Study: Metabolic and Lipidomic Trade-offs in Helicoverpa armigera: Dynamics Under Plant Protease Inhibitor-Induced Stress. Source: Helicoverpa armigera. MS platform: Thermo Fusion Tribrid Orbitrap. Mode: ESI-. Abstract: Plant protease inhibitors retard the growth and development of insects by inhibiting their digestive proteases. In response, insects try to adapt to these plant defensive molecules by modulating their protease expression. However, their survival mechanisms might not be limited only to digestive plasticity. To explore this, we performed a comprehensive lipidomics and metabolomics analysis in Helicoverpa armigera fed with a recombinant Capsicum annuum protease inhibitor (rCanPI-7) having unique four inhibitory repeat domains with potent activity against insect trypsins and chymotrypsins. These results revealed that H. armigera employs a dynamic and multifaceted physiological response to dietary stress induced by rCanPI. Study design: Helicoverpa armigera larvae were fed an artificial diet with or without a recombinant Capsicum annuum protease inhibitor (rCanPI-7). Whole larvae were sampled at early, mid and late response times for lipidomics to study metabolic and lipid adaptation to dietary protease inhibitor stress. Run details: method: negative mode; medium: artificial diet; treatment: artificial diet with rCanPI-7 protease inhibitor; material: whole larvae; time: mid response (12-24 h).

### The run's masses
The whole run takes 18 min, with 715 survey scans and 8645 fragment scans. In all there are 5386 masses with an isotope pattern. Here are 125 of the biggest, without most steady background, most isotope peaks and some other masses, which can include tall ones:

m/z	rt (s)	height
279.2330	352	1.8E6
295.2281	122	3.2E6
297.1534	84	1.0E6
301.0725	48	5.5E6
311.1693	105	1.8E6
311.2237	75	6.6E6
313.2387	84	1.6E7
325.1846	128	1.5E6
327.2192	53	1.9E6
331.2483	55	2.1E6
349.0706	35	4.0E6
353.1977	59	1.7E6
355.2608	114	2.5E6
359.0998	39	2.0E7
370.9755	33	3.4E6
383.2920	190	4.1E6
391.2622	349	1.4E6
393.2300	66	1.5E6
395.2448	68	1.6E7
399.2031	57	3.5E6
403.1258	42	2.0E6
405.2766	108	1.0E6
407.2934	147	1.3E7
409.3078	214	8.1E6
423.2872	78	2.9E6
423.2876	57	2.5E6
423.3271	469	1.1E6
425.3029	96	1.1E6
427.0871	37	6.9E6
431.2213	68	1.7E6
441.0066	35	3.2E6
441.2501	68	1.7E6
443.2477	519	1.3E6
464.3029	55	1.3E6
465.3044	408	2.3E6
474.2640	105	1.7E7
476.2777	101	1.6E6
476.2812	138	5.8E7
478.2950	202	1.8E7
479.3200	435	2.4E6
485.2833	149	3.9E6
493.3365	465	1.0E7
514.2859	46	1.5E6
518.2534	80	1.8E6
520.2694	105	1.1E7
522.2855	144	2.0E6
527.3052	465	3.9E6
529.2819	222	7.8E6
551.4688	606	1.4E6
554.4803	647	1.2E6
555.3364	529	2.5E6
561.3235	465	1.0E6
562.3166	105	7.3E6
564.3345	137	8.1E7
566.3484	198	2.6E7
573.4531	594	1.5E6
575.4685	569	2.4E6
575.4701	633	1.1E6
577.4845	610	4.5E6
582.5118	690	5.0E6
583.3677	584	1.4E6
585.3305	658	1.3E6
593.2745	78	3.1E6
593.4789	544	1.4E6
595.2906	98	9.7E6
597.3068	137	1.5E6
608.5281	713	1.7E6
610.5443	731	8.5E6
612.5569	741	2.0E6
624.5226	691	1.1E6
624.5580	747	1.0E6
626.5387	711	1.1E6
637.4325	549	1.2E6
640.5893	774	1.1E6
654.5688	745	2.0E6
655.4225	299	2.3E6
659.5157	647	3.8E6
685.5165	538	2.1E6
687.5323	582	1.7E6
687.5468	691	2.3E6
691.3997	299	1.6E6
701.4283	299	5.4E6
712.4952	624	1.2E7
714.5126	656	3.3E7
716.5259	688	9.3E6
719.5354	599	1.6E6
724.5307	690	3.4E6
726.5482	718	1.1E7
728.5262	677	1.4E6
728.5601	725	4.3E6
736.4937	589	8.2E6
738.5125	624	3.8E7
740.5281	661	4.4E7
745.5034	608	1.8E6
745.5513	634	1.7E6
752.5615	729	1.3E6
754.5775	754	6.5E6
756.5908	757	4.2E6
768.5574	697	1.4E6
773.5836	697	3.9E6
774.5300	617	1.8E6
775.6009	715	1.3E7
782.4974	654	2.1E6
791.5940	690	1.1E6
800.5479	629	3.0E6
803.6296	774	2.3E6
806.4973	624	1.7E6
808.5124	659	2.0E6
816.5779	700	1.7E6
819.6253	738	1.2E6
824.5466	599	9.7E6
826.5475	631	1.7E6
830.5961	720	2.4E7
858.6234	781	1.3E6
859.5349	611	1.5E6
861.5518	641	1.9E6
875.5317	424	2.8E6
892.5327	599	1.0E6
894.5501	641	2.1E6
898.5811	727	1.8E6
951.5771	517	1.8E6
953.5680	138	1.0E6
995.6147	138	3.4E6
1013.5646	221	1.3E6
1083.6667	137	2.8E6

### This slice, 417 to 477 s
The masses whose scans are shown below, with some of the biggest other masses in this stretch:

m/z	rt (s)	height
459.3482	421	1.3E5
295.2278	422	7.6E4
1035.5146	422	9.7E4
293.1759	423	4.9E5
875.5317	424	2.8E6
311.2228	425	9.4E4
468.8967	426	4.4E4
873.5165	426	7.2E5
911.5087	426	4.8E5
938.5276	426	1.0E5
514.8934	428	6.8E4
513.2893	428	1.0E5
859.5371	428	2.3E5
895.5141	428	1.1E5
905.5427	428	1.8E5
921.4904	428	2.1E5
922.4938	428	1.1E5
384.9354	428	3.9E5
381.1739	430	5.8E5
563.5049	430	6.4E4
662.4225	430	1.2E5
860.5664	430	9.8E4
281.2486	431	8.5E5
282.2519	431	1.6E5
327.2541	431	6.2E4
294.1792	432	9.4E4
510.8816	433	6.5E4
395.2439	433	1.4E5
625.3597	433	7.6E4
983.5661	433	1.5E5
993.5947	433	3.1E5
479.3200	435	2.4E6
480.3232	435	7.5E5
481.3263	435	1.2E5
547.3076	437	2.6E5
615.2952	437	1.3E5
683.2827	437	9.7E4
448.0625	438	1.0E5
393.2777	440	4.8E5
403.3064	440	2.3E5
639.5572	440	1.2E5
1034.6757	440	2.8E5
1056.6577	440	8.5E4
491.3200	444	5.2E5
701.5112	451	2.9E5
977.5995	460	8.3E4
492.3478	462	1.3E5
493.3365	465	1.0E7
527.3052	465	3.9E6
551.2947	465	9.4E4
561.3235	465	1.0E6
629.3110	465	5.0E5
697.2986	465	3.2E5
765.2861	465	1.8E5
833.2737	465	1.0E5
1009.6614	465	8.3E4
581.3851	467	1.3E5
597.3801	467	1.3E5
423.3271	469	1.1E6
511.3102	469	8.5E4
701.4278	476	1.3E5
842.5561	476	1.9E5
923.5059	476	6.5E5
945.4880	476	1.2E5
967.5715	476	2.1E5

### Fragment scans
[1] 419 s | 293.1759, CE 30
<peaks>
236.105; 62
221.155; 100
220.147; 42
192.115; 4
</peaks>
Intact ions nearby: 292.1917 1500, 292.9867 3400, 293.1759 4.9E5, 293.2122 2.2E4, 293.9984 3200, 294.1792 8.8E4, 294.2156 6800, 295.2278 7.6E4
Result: Formula only (level 4): ion C17H25O4-; adduct uncertain.
Assigned peaks:
  220.147 C14H20O2-•
  221.155 C14H21O2-
  236.105 C13H16O4-•

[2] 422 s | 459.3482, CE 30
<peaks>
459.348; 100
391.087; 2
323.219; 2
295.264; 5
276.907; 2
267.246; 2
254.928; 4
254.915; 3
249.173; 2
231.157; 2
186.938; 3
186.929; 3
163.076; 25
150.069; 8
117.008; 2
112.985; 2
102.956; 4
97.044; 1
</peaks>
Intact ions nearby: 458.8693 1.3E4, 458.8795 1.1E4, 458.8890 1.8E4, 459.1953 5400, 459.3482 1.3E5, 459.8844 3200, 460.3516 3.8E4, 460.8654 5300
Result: Likely formula C29H48O4 ([M-H]-, ion C29H47O4-). This scan alone may not settle the call. Confidence 0.91.
Assigned peaks:
  150.069 C9H10O2-•
  163.076 C10H11O2-
  295.264 C19H35O2-
  459.348 C29H47O4- (precursor)
Chance of each structure for C29H48O4 [M-H]-:
  13'-carboxy-alpha-tocopherol, Cc1c(C)c2c(c(C)c1O)CCC(C)(CCCC(C)CCCC(C)CCCC(C)C(=O)O)O2 (0.22)
  CCCCCCCCCC1(C)CCc2c(C)c(OCCCCCCC(=O)O)c(C)c(C)c2O1 (0.03)
  other (0.75)

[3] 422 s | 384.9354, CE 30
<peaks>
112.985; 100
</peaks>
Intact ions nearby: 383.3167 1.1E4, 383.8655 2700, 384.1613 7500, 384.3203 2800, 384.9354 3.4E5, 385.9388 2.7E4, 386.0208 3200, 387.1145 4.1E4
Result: Reads as salt cluster ion (C6O6F9Na2-). Confidence 0.96.

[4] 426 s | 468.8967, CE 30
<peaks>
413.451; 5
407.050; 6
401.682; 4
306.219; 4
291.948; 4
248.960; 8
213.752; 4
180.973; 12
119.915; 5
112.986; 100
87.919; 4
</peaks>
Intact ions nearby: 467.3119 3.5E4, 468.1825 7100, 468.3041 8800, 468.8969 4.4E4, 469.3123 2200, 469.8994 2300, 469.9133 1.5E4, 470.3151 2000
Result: Reads as salt cluster ion (C7H3O10F6Na3K-). Confidence 0.67.

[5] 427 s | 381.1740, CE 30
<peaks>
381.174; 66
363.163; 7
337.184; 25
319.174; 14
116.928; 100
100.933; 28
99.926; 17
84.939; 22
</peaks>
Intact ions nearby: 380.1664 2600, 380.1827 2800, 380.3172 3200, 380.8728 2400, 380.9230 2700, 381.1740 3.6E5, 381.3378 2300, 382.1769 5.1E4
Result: Reads as chromium adduct ion (CrC18H33O5-). Confidence 0.50.

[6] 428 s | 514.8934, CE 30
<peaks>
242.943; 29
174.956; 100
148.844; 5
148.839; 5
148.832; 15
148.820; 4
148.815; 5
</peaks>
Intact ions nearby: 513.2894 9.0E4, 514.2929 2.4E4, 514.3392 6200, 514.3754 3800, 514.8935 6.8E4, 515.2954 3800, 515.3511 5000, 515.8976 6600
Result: Likely inorganic or metal-containing ion. Confidence 0.80.

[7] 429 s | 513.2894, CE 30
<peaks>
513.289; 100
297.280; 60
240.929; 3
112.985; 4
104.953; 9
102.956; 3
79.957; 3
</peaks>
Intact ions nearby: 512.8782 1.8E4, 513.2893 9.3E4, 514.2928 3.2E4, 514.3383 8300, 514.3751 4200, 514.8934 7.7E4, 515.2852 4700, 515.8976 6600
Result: Candidate ion formulas, none certain: C27H45O7S-, score 0.22.

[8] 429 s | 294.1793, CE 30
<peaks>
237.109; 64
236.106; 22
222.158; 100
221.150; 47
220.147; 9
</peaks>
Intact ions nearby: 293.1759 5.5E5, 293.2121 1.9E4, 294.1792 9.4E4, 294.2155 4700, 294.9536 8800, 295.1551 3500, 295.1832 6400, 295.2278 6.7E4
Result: Ion formula C17H25O4-; adduct and structure open. The selected precursor is its M+1 isotope peak.

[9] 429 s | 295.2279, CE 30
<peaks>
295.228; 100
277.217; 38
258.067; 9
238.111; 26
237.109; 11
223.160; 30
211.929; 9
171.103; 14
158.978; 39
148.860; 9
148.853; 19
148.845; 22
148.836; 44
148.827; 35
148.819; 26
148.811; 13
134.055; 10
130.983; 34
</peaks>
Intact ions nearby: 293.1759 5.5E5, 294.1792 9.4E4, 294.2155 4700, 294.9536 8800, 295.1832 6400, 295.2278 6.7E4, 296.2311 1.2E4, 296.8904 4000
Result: Likely inorganic or metal-containing ion. Confidence 0.80.

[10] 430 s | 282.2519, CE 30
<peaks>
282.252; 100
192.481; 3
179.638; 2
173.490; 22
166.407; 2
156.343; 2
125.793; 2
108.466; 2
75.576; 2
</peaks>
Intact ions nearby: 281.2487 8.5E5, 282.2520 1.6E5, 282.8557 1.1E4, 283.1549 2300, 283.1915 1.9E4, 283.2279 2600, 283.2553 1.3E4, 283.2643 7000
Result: Ion formula probably C18H33O2-. The selected precursor is its M+1 isotope peak.

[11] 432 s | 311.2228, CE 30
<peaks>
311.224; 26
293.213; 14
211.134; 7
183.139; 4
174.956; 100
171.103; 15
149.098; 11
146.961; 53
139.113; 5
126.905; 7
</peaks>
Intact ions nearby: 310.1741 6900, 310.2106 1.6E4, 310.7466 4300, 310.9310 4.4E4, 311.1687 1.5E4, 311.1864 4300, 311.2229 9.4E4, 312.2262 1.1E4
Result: Ion formula probably C18H31O4-. May be an in-source fragment. Much of the strong signal is not assigned to this ion.

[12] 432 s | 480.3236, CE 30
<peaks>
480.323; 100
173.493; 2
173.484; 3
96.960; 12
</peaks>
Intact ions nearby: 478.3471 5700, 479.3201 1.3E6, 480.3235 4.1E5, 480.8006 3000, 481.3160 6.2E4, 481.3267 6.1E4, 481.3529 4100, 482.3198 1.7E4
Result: Likely formula C28H48O4S ([M-H]-, ion C28H47O4S-). The selected precursor is its M+1 isotope peak. Confidence 0.72.

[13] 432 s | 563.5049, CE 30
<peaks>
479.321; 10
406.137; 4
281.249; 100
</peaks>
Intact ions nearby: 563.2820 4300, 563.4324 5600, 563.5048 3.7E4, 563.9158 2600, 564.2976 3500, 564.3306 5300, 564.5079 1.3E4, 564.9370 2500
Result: Ion formula C36H67O4-; adduct and structure open. Confidence 0.93.
Assigned peaks:
  281.249 C18H33O2-

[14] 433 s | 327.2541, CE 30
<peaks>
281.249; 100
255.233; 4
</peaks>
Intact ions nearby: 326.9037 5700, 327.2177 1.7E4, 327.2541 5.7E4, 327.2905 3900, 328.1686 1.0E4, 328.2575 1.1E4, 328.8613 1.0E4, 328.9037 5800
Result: Ion formula C19H35O4-; adduct and structure open. Confidence 0.99.
Assigned peaks:
  255.233 C16H31O2-
  281.249 C18H33O2-

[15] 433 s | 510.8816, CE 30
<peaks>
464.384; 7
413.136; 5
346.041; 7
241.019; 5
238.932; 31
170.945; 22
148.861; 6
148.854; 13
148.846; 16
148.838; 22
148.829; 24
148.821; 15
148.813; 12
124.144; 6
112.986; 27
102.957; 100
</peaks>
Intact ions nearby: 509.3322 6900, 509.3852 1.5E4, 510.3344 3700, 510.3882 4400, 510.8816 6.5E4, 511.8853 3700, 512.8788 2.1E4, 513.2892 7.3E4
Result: Likely inorganic or metal-containing ion. Confidence 0.80.

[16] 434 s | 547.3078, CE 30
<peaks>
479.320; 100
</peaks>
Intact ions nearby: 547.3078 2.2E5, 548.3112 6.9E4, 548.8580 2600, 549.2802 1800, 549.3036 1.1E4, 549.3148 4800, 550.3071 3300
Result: Likely formula C28H48O4S ([M-H+HCOONa]-, ion C29H48NaO6S-). Another ion of the same compound would help confirm this. Confidence 0.72.

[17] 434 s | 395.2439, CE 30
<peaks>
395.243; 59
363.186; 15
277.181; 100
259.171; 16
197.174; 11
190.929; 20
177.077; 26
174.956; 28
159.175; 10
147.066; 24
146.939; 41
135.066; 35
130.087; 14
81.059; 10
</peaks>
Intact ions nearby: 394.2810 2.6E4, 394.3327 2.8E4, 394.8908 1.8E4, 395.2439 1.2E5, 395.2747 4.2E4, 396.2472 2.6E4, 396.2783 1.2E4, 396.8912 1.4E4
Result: Ion formula C22H35O6-; adduct and structure open. Confidence 0.97.
Assigned peaks:
  135.066 C5H11O4-
  147.066 C6H11O4-
  159.175 C10H23O-
  177.077 C7H13O5-
  259.171 C17H23O2-
  277.181 C17H25O3-
  395.243 C22H35O6- (precursor)

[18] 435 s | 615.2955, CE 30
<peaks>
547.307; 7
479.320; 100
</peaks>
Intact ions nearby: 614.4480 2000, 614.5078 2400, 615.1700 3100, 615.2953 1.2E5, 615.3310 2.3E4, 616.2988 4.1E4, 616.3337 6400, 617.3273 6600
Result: Unknown.

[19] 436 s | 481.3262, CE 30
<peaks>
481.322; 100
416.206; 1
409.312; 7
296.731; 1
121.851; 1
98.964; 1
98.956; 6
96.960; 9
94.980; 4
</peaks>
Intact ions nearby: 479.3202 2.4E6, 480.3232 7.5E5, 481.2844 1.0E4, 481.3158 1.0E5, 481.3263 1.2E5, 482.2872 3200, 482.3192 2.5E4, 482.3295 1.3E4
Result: Ion formula probably C28H47O4S-. The selected precursor is its M+2 isotope peak. Confidence 0.63.

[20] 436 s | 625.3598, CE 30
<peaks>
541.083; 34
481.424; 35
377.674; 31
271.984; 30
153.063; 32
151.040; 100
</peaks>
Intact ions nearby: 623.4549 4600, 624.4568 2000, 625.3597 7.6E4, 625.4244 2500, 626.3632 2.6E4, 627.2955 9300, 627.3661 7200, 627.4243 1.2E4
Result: Ion formula probably C33H53O11-. This scan alone may not settle the call.

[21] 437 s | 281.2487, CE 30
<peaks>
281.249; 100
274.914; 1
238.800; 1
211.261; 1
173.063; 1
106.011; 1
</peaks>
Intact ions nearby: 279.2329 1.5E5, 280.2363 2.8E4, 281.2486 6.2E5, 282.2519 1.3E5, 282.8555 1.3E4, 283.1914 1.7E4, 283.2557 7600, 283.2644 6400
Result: Ion formula probably C18H33O2-. May be an in-source fragment.

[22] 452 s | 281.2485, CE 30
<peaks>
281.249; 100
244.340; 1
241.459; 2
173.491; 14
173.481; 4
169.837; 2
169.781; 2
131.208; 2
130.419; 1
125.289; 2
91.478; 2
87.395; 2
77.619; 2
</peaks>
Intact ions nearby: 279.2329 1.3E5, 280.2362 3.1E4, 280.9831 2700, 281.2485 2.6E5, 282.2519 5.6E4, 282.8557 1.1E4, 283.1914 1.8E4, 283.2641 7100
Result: Ion formula probably C18H33O2-. This scan alone may not settle the call.

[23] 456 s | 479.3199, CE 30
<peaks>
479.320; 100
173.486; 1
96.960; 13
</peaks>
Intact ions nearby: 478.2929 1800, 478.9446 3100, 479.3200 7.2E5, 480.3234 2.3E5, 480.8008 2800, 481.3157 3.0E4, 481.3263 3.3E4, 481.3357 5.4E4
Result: This mass peaks at the same time as that of scan 16, and the two masses fit one molecule, C28H48O4S, as [M-H+HCOONa]- there and [M-H]- here. Tentatively CC(C)C(C)CCC(C)C1CCC2C3CC=C4CC(OS(=O)(=O)O)CCC4(C)C3CCC12C or a related isomer (C28H48O4S, [M-H]-). This scan alone may not settle the call. Confidence 0.67.
Assigned peaks:
  96.960 HO4S-
  479.320 C28H47O4S- (precursor)
Chance of each structure for C28H48O4S [M-H]-:
  CC(C)C(C)CCC(C)C1CCC2C3CC=C4CC(OS(=O)(=O)O)CCC4(C)C3CCC12C (0.22)
  CC1CCC2(C)C(=CCC3C2CCC2(C)C(C(C)CCC(OS(=O)(=O)O)C(C)C)CCC32)C1 (0.06)
  CC(C)CCCC(C)C1CCC2C1(C)CCC1C3(C)CCC(OS(=O)(=O)O)CC3=CCC12C (0.04)
  other (0.68)

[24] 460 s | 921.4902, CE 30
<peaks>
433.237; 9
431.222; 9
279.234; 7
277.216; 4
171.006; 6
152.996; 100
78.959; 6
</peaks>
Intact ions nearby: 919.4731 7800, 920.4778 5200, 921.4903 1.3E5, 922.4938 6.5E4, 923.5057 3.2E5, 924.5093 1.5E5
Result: Tentatively CCC=CC=CC=CCCCCCCCCCC(=O)OCC(O)COP(=O)(O)OCC(O)COP(=O)(O)OCC(O)COC(=O)CCCCCCCCC=CC=CCCCCC or a related isomer (C45H80O15P2, [M-H]-). Confidence 0.52.
Assigned peaks:
  78.959 O3P-
  152.996 C3H6O5P-
  171.006 C3H8O6P-
  277.216 C18H29O2-
  279.234 C18H31O2-
Chance of each structure for C45H80O15P2 [M-H]-:
  CCC=CC=CC=CCCCCCCCCCC(=O)OCC(O)COP(=O)(O)OCC(O)COP(=O)(O)OCC(O)COC(=O)CCCCCCCCC=CC=CCCCCC (0.42)
  other (0.58)

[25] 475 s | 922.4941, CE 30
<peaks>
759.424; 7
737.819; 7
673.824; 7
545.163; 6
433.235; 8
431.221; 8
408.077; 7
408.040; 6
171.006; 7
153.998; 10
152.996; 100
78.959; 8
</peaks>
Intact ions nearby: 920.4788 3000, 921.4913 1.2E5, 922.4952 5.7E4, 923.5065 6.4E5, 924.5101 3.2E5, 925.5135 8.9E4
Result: Tentatively CCCCCC=CCC=CCC=CCC=CCCCC(=O)OCC(O)COP(=O)(O)OCC(O)COP(=O)(O)OCC(O)COC(=O)CCCCCC=CCCCCCCCC or a related isomer (C45H80O15P2, [M-H]-). The selected precursor is its M+1 isotope peak. Confidence 0.52.

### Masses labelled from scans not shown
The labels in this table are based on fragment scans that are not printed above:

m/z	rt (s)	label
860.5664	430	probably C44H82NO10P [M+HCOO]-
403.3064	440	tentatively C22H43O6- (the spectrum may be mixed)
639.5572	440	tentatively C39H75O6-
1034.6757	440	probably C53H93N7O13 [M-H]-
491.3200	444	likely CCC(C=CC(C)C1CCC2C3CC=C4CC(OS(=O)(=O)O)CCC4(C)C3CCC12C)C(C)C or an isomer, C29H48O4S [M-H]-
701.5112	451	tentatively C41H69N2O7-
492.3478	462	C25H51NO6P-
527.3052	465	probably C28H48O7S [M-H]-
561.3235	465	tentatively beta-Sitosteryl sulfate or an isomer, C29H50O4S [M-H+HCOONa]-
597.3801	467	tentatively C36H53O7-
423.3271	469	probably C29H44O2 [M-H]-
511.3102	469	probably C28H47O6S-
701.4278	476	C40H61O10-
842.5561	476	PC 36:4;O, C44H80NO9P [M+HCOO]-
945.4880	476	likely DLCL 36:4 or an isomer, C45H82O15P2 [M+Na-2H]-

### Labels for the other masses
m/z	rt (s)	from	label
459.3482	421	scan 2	probably C29H48O4 [M-H]-
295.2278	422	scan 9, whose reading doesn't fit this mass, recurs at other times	no label (perhaps background, or a peak's tail)
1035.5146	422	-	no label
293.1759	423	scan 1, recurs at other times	C17H25O4- (perhaps background, or a peak's tail)
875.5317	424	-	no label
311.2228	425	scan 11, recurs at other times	tentatively C18H31O4- (the spectrum may be mixed) (perhaps background, or a peak's tail)
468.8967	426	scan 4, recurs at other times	probably a salt cluster ion (perhaps background, or a peak's tail)
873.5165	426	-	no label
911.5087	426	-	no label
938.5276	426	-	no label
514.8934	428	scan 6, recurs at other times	probably an inorganic or metal-containing ion (perhaps background, or a peak's tail)
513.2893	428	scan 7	no label
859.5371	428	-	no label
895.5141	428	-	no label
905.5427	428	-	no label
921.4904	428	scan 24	tentatively CCC=CC=CC=CCCCCCCCCCC(=O)OCC(O)COP(=O)(O)OCC(O)COP(=O)(O)OCC(O)COC(=O)CCCCCCCCC=CC=CCCCCC or an isomer, C45H80O15P2 [M-H]-
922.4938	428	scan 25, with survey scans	probably an isotope peak of 921.4904
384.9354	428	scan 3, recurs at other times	probably a salt cluster ion (perhaps background, or a peak's tail)
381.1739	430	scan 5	probably a chromium adduct ion
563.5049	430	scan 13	C36H67O4-
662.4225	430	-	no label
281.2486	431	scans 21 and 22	tentatively C18H33O2-
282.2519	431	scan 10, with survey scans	probably an isotope peak of 281.2486
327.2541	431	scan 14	C19H35O4-
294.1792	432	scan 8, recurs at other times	perhaps an isotope peak of C17H25O4- (perhaps background, or a peak's tail)
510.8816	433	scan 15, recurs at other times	probably an inorganic or metal-containing ion (perhaps background, or a peak's tail)
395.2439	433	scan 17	C22H35O6-
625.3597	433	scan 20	tentatively C33H53O11-
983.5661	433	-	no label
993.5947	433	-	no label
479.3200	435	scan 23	tentatively CC(C)C(C)CCC(C)C1CCC2C3CC=C4CC(OS(=O)(=O)O)CCC4(C)C3CCC12C or an isomer, C28H48O4S [M-H]-
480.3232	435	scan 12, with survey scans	probably an isotope peak of 479.3200
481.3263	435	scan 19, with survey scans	probably an isotope peak of 479.3200
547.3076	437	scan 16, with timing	probably [M-H+HCOONa]- of the molecule that gives 479.3200 (C28H48O4S)
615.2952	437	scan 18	no label
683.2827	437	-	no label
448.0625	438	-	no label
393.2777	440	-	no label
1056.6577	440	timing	probably [M+Na-2H]- of the molecule that gives 1034.6757 (C53H93N7O13)
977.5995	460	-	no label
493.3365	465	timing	probably [M-H]- of the molecule that gives 561.3235 (tentatively beta-Sitosteryl sulfate or an isomer)
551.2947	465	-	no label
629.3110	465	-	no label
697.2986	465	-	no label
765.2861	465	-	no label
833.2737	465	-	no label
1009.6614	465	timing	probably [2M+Na-2H]- of the molecule that gives 561.3235 (tentatively beta-Sitosteryl sulfate or an isomer)
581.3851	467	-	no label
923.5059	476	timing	probably [M-H]- of the molecule that gives 945.4880 (likely DLCL 36:4 or an isomer)
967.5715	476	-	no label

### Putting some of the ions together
- At 435 s, 2 masses probably come from one molecule, tentatively CC(C)C(C)CCC(C)C1CCC2C3CC=C4CC(OS(=O)(=O)O)CCC4(C)C3CCC12C or an isomer (C28H48O4S): 479.3200 [M-H]- and 547.3076 [M-H+HCOONa]-.
- At 440 s, 2 masses probably come from one molecule, C53H93N7O13: 1034.6757 [M-H]- and 1056.6577 [M+Na-2H]-.
- At 465 s, 3 masses probably come from one molecule, tentatively beta-Sitosteryl sulfate or an isomer (C29H50O4S): 561.3235 [M-H+HCOONa]-, 493.3365 [M-H]- and 1009.6614 [2M+Na-2H]-.
- At 476 s, 2 masses probably come from one molecule, likely DLCL 36:4 or an isomer (C45H82O15P2): 945.4880 [M+Na-2H]- and 923.5059 [M-H]-.